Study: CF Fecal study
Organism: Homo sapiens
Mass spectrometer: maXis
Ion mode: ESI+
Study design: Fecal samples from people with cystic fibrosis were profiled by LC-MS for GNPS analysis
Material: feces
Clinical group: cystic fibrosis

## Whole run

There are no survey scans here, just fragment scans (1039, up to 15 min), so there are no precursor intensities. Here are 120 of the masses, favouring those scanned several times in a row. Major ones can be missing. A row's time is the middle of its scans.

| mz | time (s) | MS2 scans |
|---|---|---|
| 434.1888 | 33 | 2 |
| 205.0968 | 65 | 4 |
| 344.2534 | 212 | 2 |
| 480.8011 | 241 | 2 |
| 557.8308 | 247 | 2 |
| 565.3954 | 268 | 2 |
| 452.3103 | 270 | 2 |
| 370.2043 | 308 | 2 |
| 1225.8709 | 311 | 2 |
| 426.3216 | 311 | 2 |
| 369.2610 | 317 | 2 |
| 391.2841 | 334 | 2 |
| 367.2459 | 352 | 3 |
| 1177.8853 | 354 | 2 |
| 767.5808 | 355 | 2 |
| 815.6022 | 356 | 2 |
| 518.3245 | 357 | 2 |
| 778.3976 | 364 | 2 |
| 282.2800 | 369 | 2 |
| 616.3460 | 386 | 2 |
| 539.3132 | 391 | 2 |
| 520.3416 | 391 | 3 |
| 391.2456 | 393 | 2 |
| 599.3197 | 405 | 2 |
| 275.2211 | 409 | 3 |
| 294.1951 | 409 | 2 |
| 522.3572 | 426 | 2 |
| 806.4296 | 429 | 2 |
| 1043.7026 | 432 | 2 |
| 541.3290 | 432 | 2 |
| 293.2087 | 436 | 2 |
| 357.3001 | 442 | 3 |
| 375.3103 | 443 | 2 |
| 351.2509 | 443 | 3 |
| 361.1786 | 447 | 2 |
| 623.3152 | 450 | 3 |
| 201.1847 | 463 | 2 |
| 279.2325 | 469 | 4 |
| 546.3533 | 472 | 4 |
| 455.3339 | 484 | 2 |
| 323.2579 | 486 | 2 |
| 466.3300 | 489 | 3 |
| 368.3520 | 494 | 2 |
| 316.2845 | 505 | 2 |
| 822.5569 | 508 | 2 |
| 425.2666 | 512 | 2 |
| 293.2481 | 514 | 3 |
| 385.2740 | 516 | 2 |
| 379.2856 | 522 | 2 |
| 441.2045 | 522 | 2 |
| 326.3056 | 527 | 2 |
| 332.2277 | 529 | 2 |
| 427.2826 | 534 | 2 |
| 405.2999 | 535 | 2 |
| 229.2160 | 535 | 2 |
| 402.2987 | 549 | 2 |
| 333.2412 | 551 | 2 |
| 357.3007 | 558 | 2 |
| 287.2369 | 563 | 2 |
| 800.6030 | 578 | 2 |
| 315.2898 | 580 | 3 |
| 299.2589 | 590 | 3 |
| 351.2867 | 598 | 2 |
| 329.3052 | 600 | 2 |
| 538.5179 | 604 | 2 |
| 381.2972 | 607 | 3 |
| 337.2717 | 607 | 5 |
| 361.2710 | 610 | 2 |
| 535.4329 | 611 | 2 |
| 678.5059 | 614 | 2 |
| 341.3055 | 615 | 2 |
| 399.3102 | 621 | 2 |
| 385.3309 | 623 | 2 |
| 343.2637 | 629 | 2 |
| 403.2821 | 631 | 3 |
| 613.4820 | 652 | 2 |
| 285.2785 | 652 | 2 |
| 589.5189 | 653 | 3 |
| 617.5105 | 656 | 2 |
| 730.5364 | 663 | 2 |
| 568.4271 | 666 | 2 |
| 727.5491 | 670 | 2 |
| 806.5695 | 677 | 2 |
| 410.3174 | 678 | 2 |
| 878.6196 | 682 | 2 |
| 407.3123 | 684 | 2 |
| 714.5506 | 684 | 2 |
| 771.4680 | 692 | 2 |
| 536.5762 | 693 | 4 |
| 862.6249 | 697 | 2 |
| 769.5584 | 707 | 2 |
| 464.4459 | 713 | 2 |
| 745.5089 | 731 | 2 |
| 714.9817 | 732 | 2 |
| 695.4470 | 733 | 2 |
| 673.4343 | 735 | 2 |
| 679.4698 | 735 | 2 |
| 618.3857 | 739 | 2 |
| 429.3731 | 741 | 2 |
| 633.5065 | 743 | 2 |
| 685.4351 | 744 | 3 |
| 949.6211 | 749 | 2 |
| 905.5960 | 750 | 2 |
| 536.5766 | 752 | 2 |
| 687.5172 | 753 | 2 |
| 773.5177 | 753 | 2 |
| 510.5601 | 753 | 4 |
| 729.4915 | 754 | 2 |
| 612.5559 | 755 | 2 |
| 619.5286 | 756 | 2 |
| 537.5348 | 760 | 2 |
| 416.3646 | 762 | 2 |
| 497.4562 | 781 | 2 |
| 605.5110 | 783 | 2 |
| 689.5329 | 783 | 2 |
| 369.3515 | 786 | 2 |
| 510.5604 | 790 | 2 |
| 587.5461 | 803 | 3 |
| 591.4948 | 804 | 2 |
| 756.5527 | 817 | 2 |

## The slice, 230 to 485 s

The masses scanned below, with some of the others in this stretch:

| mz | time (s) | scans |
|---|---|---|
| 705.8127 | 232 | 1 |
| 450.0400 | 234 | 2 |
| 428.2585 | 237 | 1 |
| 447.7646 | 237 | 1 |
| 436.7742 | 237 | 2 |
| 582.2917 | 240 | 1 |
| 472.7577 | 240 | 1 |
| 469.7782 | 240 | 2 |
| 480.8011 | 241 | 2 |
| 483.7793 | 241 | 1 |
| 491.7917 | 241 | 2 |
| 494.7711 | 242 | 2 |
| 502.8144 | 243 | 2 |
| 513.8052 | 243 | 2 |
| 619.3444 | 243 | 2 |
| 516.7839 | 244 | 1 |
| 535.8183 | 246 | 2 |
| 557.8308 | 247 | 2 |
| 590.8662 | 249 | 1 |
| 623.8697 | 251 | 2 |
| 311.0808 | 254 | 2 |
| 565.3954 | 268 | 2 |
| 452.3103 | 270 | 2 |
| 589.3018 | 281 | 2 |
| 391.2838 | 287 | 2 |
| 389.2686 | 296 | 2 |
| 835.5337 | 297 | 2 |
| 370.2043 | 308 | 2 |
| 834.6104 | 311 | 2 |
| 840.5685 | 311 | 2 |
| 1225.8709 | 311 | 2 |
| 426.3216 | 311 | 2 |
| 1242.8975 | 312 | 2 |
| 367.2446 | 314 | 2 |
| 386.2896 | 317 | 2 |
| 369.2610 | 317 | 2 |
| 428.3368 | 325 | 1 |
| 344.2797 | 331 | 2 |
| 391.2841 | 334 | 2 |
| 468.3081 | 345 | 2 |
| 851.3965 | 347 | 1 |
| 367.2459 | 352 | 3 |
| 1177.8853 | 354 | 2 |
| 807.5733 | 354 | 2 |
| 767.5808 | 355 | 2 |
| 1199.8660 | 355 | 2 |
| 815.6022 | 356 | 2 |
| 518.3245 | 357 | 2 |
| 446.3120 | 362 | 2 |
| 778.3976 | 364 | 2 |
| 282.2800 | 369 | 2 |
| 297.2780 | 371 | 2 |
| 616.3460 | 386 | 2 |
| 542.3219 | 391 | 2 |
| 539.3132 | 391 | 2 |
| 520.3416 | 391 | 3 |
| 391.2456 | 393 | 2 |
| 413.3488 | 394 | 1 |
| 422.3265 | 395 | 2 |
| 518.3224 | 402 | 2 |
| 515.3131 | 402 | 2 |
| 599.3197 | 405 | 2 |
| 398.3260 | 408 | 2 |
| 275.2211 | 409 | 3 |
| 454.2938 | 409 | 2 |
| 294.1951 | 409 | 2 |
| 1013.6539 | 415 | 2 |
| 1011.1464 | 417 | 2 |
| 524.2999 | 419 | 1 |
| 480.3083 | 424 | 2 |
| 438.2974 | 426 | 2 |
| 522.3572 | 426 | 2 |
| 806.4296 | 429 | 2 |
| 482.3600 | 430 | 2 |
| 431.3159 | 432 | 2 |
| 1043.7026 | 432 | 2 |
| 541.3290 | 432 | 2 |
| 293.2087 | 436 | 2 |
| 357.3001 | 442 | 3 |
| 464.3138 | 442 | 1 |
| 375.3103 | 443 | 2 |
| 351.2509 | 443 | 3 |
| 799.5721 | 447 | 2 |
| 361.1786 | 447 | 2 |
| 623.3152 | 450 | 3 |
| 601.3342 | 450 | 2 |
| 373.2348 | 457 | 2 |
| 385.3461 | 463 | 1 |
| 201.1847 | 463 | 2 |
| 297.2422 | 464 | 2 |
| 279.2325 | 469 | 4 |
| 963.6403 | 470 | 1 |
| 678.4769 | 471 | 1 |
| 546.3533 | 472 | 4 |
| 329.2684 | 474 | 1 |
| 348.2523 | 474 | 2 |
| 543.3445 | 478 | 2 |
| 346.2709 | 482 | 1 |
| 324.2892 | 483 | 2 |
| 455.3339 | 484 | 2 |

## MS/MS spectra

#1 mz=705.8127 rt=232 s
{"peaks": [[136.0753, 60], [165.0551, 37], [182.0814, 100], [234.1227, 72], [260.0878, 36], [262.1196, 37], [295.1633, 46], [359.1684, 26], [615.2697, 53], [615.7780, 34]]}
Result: Unknown.

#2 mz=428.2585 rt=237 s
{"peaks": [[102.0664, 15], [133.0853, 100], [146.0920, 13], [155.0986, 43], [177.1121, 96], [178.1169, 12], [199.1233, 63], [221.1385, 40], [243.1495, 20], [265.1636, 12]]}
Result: Low-mass fragments fit 146.0920 C5H12N3O2+.

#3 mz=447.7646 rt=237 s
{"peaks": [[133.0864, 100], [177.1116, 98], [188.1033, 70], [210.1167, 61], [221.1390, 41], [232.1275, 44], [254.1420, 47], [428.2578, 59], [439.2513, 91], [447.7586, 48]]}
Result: Low-mass fragments fit 133.0864 C6H13O3+.

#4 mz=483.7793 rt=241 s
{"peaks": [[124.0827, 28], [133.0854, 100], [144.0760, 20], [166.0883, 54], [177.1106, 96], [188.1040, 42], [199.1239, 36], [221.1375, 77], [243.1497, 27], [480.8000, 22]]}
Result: Low-mass fragments fit 144.0760 C5H10N3O2+.

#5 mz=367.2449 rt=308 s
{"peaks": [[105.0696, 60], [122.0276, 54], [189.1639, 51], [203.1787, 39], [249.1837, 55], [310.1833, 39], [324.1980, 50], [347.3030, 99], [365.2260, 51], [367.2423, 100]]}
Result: Low-mass fragments fit 105.0696 C8H9+.

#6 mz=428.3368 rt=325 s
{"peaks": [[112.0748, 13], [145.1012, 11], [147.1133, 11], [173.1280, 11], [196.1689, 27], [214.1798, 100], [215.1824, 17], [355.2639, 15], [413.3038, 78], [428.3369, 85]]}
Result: Low-mass fragments fit 145.1012 C11H13+.

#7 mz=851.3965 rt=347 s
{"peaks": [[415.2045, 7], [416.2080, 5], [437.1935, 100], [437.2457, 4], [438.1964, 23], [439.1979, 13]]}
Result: Tentative composition C48H60NaO12+. Confidence 0.79.

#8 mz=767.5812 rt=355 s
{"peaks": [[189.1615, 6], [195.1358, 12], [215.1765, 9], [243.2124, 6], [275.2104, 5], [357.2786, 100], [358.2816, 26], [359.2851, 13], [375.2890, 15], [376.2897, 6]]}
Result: Tentative composition C48H79O7+. Another ion of the same compound would help confirm this. Confidence 0.65.
Fragment ions: 357.2786: C24H37O2+ | 375.2890: C24H39O3+

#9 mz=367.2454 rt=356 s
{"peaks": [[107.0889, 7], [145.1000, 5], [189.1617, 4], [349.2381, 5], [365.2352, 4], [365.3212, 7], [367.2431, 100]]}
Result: Tentative composition C19H36NaO5+. A better scan would help confirm this.

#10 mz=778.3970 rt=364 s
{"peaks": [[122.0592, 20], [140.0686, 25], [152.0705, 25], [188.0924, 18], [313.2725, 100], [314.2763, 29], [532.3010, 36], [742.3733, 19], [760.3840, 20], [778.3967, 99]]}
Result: Losses from the precursor: H2O to 760.3840, 2 H2O to 742.3733.

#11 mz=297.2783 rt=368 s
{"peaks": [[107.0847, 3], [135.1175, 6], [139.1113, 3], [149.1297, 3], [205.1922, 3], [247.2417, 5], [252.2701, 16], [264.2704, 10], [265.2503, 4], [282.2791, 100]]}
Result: Tentative composition C19H37O2+. A better scan would help confirm this. Some main peaks are unassigned, so the spectrum may be mixed.

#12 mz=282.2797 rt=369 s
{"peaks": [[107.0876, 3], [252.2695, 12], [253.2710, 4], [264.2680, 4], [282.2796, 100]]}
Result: The ion is C18H36NO+. Confidence 1.00.
Fragment ions: 252.2695: C17H34N+ (loss of CH2O) | 264.2680: C18H34N+ (loss of H2O) | 282.2796: C18H36NO+ precursor

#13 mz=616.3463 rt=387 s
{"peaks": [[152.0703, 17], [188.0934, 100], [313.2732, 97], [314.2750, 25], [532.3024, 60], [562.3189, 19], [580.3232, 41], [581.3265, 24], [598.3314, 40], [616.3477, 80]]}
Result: Likely formula C27H54NO12P ([M+H]+, ion C27H55NO12P+). Confidence 0.85.
Fragment ions: 152.0703: C8H10NO2+ | 313.2732: C19H37O3+ | 532.3024: C26H47NO8P+ | 580.3232: C27H51NO10P+ (loss of 2 H2O) | 598.3314: C27H53NO11P+ (loss of H2O) | 616.3477: C27H55NO12P+ precursor
Ranked candidates for C27H54NO12P [M+H]+: 0.34 CCCCCCCCCCCCCCCC(=O)OCC(O)COP(=O)(O)OCCNCC1(O)OCC(O)C(O)C1O | 0.12 CCCCCCCCCCCCCCCC(=O)OC(CO)COP(=O)(O)OCCNCC1(O)OCC(O)C(O)C1O | 0.54 something else

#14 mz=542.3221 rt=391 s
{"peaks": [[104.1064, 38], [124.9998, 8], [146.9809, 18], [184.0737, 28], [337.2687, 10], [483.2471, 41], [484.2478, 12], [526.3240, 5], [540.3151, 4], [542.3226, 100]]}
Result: Likely formula C26H50NO7P ([M+Na]+, ion C26H50NNaO7P+). Confidence 0.92.
Fragment ions: 104.1064: C5H14NO+ | 146.9809: C2H5NaO4P+ | 337.2687: C19H38NaO3+ | 483.2471: C23H41NaO7P+ (loss of C3H9N) | 542.3226: C26H50NNaO7P+ precursor

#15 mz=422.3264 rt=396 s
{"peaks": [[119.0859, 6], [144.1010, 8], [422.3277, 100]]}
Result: Tentative composition C25H44NO4+. A better scan would help confirm this. Confidence 0.70.
Fragment ions: 119.0859: C9H11+ | 144.1010: C7H14NO2+ | 422.3277: C25H44NO4+ precursor

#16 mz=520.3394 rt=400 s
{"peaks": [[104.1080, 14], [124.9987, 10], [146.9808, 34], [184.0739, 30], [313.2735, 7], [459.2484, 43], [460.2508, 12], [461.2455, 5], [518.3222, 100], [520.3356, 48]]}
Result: Comes out with scan 14, and the two masses fit one molecule, C26H50NO7P, as [M+Na]+ there and [M+H]+ here. That would make the ion C26H51NO7P+.

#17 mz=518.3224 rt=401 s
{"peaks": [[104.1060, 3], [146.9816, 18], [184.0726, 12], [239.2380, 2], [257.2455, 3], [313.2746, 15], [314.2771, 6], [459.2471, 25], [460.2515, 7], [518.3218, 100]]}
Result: Tentatively the lipid LPC 16:0 (C24H50NO7P, [M+Na]+). Confidence 0.69.
Fragment ions: 104.1060: C5H14NO+ | 146.9816: C2H5NaO4P+ | 239.2380: C16H31O+ | 313.2746: C19H37O3+ | 459.2471: C21H41NaO7P+ (loss of C3H9N) | 518.3218: C24H50NNaO7P+ precursor

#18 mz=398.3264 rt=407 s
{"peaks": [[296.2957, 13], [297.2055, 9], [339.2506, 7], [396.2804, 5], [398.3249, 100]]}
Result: Tentative composition C23H44NO4+. A better scan would help confirm this. Confidence 0.74.
Fragment ions: 296.2957: C19H38NO+ (loss of C4H6O3) | 297.2055: C17H29O4+ (loss of C6H15N) | 339.2506: C20H35O4+ (loss of C3H9N) | 398.3249: C23H44NO4+ precursor

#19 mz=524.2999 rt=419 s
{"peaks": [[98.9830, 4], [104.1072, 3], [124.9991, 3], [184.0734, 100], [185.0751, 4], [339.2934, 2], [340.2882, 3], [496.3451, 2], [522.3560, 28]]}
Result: Tentatively the lipid PC 16:1;O (C24H46NO9P, [M+H]+). Confidence 0.65.
Fragment ions: 184.0734: C5H15NO4P+

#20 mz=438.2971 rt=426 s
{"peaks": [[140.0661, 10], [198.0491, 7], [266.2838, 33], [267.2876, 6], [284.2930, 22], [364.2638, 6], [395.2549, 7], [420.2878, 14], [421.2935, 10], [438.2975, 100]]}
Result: Probably LPE O-16:1, C21H44NO6P, as [M+H]+. Confidence 0.89.
Fragment ions: 266.2838: C18H36N+ (loss of C3H9O6P) | 284.2930: C18H38NO+ (loss of C3H7O5P) | 395.2549: C19H40O6P+ (loss of C2H5N) | 420.2878: C21H43NO5P+ (loss of H2O) | 438.2975: C21H45NO6P+ precursor

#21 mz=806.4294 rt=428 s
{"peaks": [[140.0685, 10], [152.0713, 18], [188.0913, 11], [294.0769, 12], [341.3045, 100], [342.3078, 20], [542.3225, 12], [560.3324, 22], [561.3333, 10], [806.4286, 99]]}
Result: Low-mass fragments fit 152.0713 C8H10NO2+.

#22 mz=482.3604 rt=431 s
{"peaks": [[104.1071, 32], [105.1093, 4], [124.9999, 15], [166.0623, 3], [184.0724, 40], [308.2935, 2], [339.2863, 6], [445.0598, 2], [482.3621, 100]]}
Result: Probably LPC O-16:0, C24H52NO6P, as [M+H]+. Confidence 0.74.
Fragment ions: 104.1071: C5H14NO+ | 124.9999: C2H6O4P+ | 166.0623: C5H13NO3P+ | 184.0724: C5H15NO4P+ | 482.3621: C24H53NO6P+ precursor

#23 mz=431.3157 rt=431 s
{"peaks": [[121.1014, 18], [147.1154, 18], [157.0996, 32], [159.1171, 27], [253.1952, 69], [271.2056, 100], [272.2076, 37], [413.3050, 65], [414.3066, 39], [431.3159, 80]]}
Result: Likely formula C27H42O4 ([M+H]+, ion C27H43O4+). Confidence 0.91. Likely class: Steroids and steroid derivatives. A better scan would help confirm this.
Fragment ions: 121.1014: C9H13+ | 159.1171: C12H15+ | 253.1952: C19H25+ (loss of C8H18O4) | 271.2056: C19H27O+ (loss of C8H16O3) | 413.3050: C27H41O3+ (loss of H2O) | 431.3159: C27H43O4+ precursor

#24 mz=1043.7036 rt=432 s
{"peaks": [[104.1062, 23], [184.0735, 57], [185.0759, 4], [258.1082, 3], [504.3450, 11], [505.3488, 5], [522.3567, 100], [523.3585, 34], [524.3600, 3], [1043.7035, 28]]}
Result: The ion is C52H105N2O14P2+. Some main peaks are unassigned, so the spectrum may be mixed.

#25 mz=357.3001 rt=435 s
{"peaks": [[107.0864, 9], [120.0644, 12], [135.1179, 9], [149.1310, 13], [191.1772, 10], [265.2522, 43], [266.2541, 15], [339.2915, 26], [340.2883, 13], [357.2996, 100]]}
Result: The ion is C21H41O4+. A better scan would help confirm this.

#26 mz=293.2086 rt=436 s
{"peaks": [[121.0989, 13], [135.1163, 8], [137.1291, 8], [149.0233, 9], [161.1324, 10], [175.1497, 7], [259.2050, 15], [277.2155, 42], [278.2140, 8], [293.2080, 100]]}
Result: The ion is C16H30NaO3+. Another ion of the same compound would help confirm this.

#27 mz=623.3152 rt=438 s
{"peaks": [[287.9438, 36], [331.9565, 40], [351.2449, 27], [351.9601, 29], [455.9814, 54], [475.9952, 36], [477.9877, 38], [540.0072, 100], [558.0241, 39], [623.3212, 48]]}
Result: Tentative composition C27H53NaO12P+. A better scan would help confirm this.

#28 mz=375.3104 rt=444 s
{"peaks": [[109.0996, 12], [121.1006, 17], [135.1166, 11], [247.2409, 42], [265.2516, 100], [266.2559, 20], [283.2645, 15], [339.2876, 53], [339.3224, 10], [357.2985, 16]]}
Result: Probably MG 18:0;O, C21H42O5, as [M+H]+. Confidence 0.74.
Fragment ions: 121.1006: C9H13+ | 135.1166: C10H15+ | 247.2409: C18H31+ | 265.2516: C18H33O+ | 283.2645: C18H35O2+ (loss of C3H8O3) | 339.2876: C21H39O3+ (loss of 2 H2O) | 357.2985: C21H41O4+ (loss of H2O)

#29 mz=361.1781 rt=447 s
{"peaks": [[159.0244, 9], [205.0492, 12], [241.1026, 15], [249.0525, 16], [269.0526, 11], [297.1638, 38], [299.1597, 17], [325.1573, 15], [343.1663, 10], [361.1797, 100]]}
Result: Losses from the precursor: H2O to 343.1663, 2 H2O to 325.1573.

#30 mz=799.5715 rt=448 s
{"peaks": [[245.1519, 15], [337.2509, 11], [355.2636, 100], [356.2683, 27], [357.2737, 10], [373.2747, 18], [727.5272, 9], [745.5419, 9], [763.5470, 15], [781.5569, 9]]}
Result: Tentatively CC(CCC(=O)OC1CCC2(C)C(C1)CC(O)C1C2CC(O)C2(C)C(C(C)CCC(=O)O)CCC12)C1CCC2C3C(O)CC4CC(O)CCC4(C)C3CC(O)C12C or a related isomer (C48H78O9, [M+H]+). Confidence 0.52.
Fragment ions: 245.1519: C16H21O2+ | 337.2509: C24H33O+ | 355.2636: C24H35O2+ | 373.2747: C24H37O3+ | 727.5272: C48H71O5+ | 745.5419: C48H73O6+ (loss of 3 H2O) | 763.5470: C48H75O7+ (loss of 2 H2O) | 781.5569: C48H77O8+ (loss of H2O)
Ranked candidates for C48H78O9 [M+H]+: 0.29 CC(CCC(=O)OC1CCC2(C)C(C1)CC(O)C1C2CC(O)C2(C)C(C(C)CCC(=O)O)CCC12)C1CCC2C3C(O)CC4CC(O)CCC4(C)C3CC(O)C12C | 0.07 CC(CCC(=O)OC(=O)CCC(C)C1CCC2C3C(O)CC4CC(O)CCC4(C)C3CC(O)C12C)C1CCC2C3C(O)CC4CC(O)CCC4(C)C3CC(O)C12C | 0.64 something else

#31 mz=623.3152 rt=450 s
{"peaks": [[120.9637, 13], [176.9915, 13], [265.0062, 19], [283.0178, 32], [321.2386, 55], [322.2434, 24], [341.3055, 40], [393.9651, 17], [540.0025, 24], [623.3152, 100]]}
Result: Tentatively the lipid LPI 18:0 (C27H53O12P, [M+Na]+). Confidence 0.69.
Fragment ions: 176.9915: C3H7NaO5P+ | 283.0178: C6H13NaO9P+ | 321.2386: C18H34NaO3+ | 341.3055: C21H41O3+ | 623.3152: C27H53NaO12P+ precursor

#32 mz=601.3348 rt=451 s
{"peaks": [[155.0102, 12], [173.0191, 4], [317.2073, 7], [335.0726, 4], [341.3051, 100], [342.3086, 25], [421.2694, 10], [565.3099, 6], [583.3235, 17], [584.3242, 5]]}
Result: Elutes with scan 31, and together they fit one molecule, C27H53O12P, as [M+Na]+ there and [M+H]+ here. Probably LPI 18:0, C27H53O12P, as [M+H]+. Confidence 0.78.
Fragment ions: 155.0102: C3H8O5P+ | 341.3051: C21H41O3+ | 421.2694: C21H42O6P+ (loss of C6H12O6) | 565.3099: C27H50O10P+ (loss of 2 H2O) | 583.3235: C27H52O11P+ (loss of H2O)

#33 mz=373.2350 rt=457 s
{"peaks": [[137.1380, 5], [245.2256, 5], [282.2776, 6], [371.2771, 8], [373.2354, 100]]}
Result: Tentative composition C21H34NaO4+.

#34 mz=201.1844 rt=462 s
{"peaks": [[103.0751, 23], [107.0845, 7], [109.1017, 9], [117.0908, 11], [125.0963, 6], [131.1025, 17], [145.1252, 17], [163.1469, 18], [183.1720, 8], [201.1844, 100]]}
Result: The ion is C12H25O2+. A better scan would help confirm this.

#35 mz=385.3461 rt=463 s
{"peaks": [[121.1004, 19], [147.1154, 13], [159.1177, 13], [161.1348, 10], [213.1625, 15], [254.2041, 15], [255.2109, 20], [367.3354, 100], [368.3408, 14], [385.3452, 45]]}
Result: Likely formula C27H44O ([M+H]+, ion C27H45O+). Confidence 0.90.
Fragment ions: 121.1004: C9H13+ | 213.1625: C16H21+ (loss of C11H24O) | 254.2041: C19H26+• | 255.2109: C19H27+ (loss of C8H18O) | 367.3354: C27H43+ (loss of H2O) | 385.3452: C27H45O+ precursor

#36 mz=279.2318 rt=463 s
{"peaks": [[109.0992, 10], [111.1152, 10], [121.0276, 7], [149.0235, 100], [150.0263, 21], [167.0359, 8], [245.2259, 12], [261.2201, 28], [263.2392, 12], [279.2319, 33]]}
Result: Tentative composition C18H31O2+. A better scan would help confirm this. Some main peaks are unassigned, so the spectrum may be mixed.

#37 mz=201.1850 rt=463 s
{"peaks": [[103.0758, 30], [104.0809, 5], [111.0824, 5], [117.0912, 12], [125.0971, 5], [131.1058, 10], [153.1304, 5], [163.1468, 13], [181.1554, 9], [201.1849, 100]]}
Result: Likely formula C12H24O2 ([M+H]+, ion C12H25O2+). Confidence 0.94.
Fragment ions: 103.0758: C5H11O2+ (loss of C7H14) | 117.0912: C6H13O2+ (loss of C6H12) | 131.1058: C7H15O2+ (loss of C5H10) | 201.1849: C12H25O2+ precursor
Ranked candidates for C12H24O2 [M+H]+: 0.13 Methyl undecanoate, CCCCCCCCCCC(=O)OC | 0.09 Dodecanoic acid, CCCCCCCCCCCC(=O)O | 0.78 something else

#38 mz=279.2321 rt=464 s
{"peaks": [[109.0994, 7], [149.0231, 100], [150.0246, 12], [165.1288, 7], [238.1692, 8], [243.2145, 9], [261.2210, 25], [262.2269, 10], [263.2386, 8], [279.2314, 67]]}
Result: Tentative composition C18H31O2+. Some main peaks are unassigned, so the spectrum may be mixed.

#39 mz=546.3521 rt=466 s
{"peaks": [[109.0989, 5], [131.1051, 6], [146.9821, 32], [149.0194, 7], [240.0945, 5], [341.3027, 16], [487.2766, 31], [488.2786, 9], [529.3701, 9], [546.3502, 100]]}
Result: Tentatively the lipid LPC 18:0 (C26H54NO7P, [M+Na]+). Confidence 0.70.
Fragment ions: 146.9821: C2H5NaO4P+ | 341.3027: C21H41O3+ | 487.2766: C23H45NaO7P+ (loss of C3H9N) | 546.3502: C26H54NNaO7P+ precursor

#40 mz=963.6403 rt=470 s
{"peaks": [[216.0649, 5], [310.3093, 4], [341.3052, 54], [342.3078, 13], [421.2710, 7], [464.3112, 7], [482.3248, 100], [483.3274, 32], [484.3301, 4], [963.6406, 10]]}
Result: The ion is C46H97N2O14P2+. Confidence 0.95.
Fragment ions: 216.0649: C12H10NO3+ | 310.3093: C20H40NO+ | 341.3052: C21H41O3+ | 464.3112: C23H47NO6P+ | 963.6406: C46H97N2O14P2+ precursor

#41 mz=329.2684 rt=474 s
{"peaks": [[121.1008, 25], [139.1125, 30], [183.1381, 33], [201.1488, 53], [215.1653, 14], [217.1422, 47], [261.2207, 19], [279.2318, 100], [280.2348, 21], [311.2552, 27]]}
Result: The ion is C19H37O4+. Confidence 0.95.
Fragment ions: 121.1008: C9H13+ | 139.1125: C9H15O+ (loss of C10H22O3) | 183.1381: C11H19O2+ (loss of C8H18O2) | 201.1488: C11H21O3+ (loss of C8H16O) | 217.1422: C11H21O4+ (loss of C8H16) | 261.2207: C18H29O+ | 279.2318: C18H31O2+
Ranked candidates for C19H36O4 [M+H]+: 0.16 methyl 7-[3-(1-hydroxynonyl)oxiran-2-yl]heptanoate, CCCCCCCCC(O)C1OC1CCCCCCC(=O)OC | 0.07 methyl 8-[5-(1-hydroxyhexyl)oxolan-2-yl]octanoate, CCCCCC(O)C1CCC(CCCCCCCC(=O)OC)O1 | 0.06 methyl 9-hydroxy-9-(5-pentyloxolan-2-yl)nonanoate, CCCCCC1CCC(C(O)CCCCCCCC(=O)OC)O1 | 0.71 something else

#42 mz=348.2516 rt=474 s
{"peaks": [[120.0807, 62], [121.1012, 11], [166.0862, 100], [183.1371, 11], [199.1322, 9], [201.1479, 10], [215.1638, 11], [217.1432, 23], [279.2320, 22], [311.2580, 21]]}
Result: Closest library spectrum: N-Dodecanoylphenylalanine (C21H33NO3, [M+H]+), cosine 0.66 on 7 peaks; too weak to name it. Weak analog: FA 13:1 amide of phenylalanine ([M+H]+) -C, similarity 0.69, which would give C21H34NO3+. Tentative formulas, best first: C21H34NO3+, score 0.37. Low-mass fragments fit 121.1012 C9H13+, 120.0807 C8H10N+.

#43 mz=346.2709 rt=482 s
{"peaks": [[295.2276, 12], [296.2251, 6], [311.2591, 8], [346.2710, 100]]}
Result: Tentatively the lipid NAE 18:2 (C20H37NO2, [M+Na]+). Another ion of the same compound would help confirm this. Confidence 0.69.

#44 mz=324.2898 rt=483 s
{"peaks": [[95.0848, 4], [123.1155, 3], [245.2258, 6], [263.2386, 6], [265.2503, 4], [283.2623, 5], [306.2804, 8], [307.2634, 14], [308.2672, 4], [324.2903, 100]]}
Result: Appears at about the same time as scan 43, and together they fit one molecule, C20H37NO2, as [M+Na]+ there and [M+H]+ here. That would make the ion C20H38NO2+.
Fragment ions: 95.0848: C7H11+ | 245.2258: C18H29+ | 283.2623: C18H35O2+ (loss of C2H3N) | 306.2804: C20H36NO+ (loss of H2O) | 307.2634: C20H35O2+ (loss of NH3) | 324.2903: C20H38NO2+ precursor

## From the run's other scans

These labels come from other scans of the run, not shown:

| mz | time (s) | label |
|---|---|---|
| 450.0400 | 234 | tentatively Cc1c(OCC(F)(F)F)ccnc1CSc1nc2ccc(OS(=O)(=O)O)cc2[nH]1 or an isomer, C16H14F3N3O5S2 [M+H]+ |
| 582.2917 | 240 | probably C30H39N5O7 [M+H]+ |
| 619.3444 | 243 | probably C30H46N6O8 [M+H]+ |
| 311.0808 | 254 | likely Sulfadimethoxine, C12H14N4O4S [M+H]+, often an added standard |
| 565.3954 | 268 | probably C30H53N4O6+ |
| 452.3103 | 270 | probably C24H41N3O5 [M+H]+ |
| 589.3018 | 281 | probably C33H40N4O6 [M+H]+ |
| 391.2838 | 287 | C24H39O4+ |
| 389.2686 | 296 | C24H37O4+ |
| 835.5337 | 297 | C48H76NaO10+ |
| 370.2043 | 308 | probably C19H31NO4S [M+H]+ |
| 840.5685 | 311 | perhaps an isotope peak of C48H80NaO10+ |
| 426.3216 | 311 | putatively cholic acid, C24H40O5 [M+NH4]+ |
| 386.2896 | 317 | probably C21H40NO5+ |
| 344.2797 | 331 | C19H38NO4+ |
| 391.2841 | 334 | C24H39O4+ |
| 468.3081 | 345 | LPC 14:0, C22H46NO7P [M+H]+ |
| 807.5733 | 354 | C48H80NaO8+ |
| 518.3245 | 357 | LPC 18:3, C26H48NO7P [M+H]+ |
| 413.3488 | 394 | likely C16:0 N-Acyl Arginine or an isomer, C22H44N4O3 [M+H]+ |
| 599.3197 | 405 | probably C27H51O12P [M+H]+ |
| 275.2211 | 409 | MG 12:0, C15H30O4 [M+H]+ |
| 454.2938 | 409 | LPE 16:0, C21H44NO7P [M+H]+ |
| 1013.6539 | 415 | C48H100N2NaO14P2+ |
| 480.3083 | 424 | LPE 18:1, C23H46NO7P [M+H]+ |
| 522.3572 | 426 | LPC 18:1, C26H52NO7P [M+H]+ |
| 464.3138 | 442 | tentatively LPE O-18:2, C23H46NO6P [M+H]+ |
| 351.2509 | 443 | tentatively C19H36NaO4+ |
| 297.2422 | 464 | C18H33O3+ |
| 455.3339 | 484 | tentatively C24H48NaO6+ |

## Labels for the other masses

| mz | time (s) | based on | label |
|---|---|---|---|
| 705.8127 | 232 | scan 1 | unknown |
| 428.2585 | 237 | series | likely a PEG-type polymer or detergent, in a series with steps of C2H4O |
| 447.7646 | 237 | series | likely a PEG-type polymer or detergent, in a series with steps of C2H4O |
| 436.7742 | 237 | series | likely a PEG-type polymer or detergent, in a series with steps of C2H4O |
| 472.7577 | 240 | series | likely a PEG-type polymer or detergent, in a series with steps of C2H4O |
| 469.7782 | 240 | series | likely a PEG-type polymer or detergent, in a series with steps of C2H4O |
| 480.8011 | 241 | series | likely a PEG-type polymer or detergent, in a series with steps of C2H4O |
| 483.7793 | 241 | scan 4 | unknown |
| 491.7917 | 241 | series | likely a PEG-type polymer or detergent, in a series with steps of C2H4O |
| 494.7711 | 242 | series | likely a PEG-type polymer or detergent, in a series with steps of C2H4O |
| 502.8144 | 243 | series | likely a PEG-type polymer or detergent, in a series with steps of C2H4O |
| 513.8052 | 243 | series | likely a PEG-type polymer or detergent, in a series with steps of C2H4O |
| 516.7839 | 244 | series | likely a PEG-type polymer or detergent, in a series with steps of C2H4O |
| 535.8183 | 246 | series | likely a PEG-type polymer or detergent, in a series with steps of C2H4O |
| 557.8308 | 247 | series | likely a PEG-type polymer or detergent, in a series with steps of C2H4O |
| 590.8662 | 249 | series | likely a PEG-type polymer or detergent, in a series with steps of C2H4O |
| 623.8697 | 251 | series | likely a PEG-type polymer or detergent, in a series with steps of C2H4O |
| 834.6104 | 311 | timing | probably [2M+NH4]+ of the molecule that gives 426.3216 (putatively cholic acid) |
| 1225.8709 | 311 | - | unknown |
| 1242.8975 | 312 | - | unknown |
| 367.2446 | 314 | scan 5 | unknown |
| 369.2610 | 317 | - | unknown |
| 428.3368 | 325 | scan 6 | unknown |
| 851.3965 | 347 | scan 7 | tentatively C48H60NaO12+ |
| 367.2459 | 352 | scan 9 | tentatively C19H36NaO5+ |
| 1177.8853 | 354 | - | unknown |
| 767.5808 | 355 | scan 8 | tentatively C48H79O7+ |
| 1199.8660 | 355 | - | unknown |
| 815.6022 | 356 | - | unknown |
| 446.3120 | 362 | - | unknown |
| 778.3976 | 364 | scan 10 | unknown |
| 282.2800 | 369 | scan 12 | C18H36NO+ |
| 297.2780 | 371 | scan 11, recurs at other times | tentatively C19H37O2+ (the spectrum may be mixed) (perhaps background, or a peak's tail) |
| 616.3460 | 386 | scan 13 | probably C27H54NO12P [M+H]+ |
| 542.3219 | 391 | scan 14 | probably C26H50NO7P [M+Na]+ |
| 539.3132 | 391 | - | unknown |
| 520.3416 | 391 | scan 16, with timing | probably [M+H]+ of the molecule that gives 542.3219 (C26H50NO7P) |
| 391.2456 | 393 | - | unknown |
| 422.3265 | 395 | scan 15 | tentatively C25H44NO4+ |
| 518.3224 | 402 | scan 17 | tentatively LPC 16:0, C24H50NO7P [M+Na]+ |
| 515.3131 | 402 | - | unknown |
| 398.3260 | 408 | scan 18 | tentatively C23H44NO4+ |
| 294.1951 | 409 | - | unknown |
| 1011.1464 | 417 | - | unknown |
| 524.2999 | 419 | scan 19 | tentatively PC 16:1;O, C24H46NO9P [M+H]+ |
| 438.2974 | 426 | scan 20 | likely LPE O-16:1, C21H44NO6P [M+H]+ |
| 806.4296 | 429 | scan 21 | unknown |
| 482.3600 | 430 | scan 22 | likely LPC O-16:0, C24H52NO6P [M+H]+ |
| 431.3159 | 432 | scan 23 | probably C27H42O4 [M+H]+ |
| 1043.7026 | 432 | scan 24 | probably C52H105N2O14P2+ (the spectrum may be mixed) |
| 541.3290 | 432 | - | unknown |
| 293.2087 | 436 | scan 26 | probably C16H30NaO3+ |
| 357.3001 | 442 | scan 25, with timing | probably [M+H-H2O]+ of the molecule that gives 375.3103 (likely MG 18:0;O) |
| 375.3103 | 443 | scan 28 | likely MG 18:0;O, C21H42O5 [M+H]+ |
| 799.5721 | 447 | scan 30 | tentatively CC(CCC(=O)OC1CCC2(C)C(C1)CC(O)C1C2CC(O)C2(C)C(C(C)CCC(=O)O)CCC12)C1CCC2C3C(O)CC4CC(O)CCC4(C)C3CC(O)C12C or an isomer, C48H78O9 [M+H]+ |
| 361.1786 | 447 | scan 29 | unknown |
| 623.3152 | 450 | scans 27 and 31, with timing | probably [M+Na]+ of the molecule that gives 601.3342 (likely LPI 18:0) |
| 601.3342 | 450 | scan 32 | likely LPI 18:0, C27H53O12P [M+H]+ |
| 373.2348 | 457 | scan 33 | tentatively C21H34NaO4+ |
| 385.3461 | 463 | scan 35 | probably C27H44O [M+H]+ |
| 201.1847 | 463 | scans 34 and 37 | probably C12H24O2 [M+H]+ |
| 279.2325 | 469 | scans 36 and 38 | tentatively C18H31O2+ (the spectrum may be mixed) |
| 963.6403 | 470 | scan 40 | C46H97N2O14P2+ |
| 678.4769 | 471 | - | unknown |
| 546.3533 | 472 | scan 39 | tentatively LPC 18:0, C26H54NO7P [M+Na]+ |
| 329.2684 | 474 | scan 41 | C19H37O4+ |
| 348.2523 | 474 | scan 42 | unknown |
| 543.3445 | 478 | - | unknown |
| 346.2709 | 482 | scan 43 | tentatively NAE 18:2, C20H37NO2 [M+Na]+ |
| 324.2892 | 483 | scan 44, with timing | probably [M+H]+ of the molecule that gives 346.2709 (tentatively NAE 18:2) |

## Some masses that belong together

- At 311 s, 2 masses probably come from one molecule, putatively cholic acid (C24H40O5): 426.3216 [M+NH4]+ and 834.6104 [2M+NH4]+.
- At 391 s, 2 masses probably come from one molecule, C26H50NO7P: 542.3219 [M+Na]+ and 520.3416 [M+H]+.
- At 443 s, 2 masses probably come from one molecule, likely MG 18:0;O (C21H42O5): 375.3103 [M+H]+ and 357.3001 [M+H-H2O]+.
- At 450 s, 2 masses probably come from one molecule, likely LPI 18:0 (C27H53O12P): 601.3342 [M+H]+ and 623.3152 [M+Na]+.
- At 482 s, 2 masses probably come from one molecule, tentatively NAE 18:2 (C20H37NO2): 346.2709 [M+Na]+ and 324.2892 [M+H]+.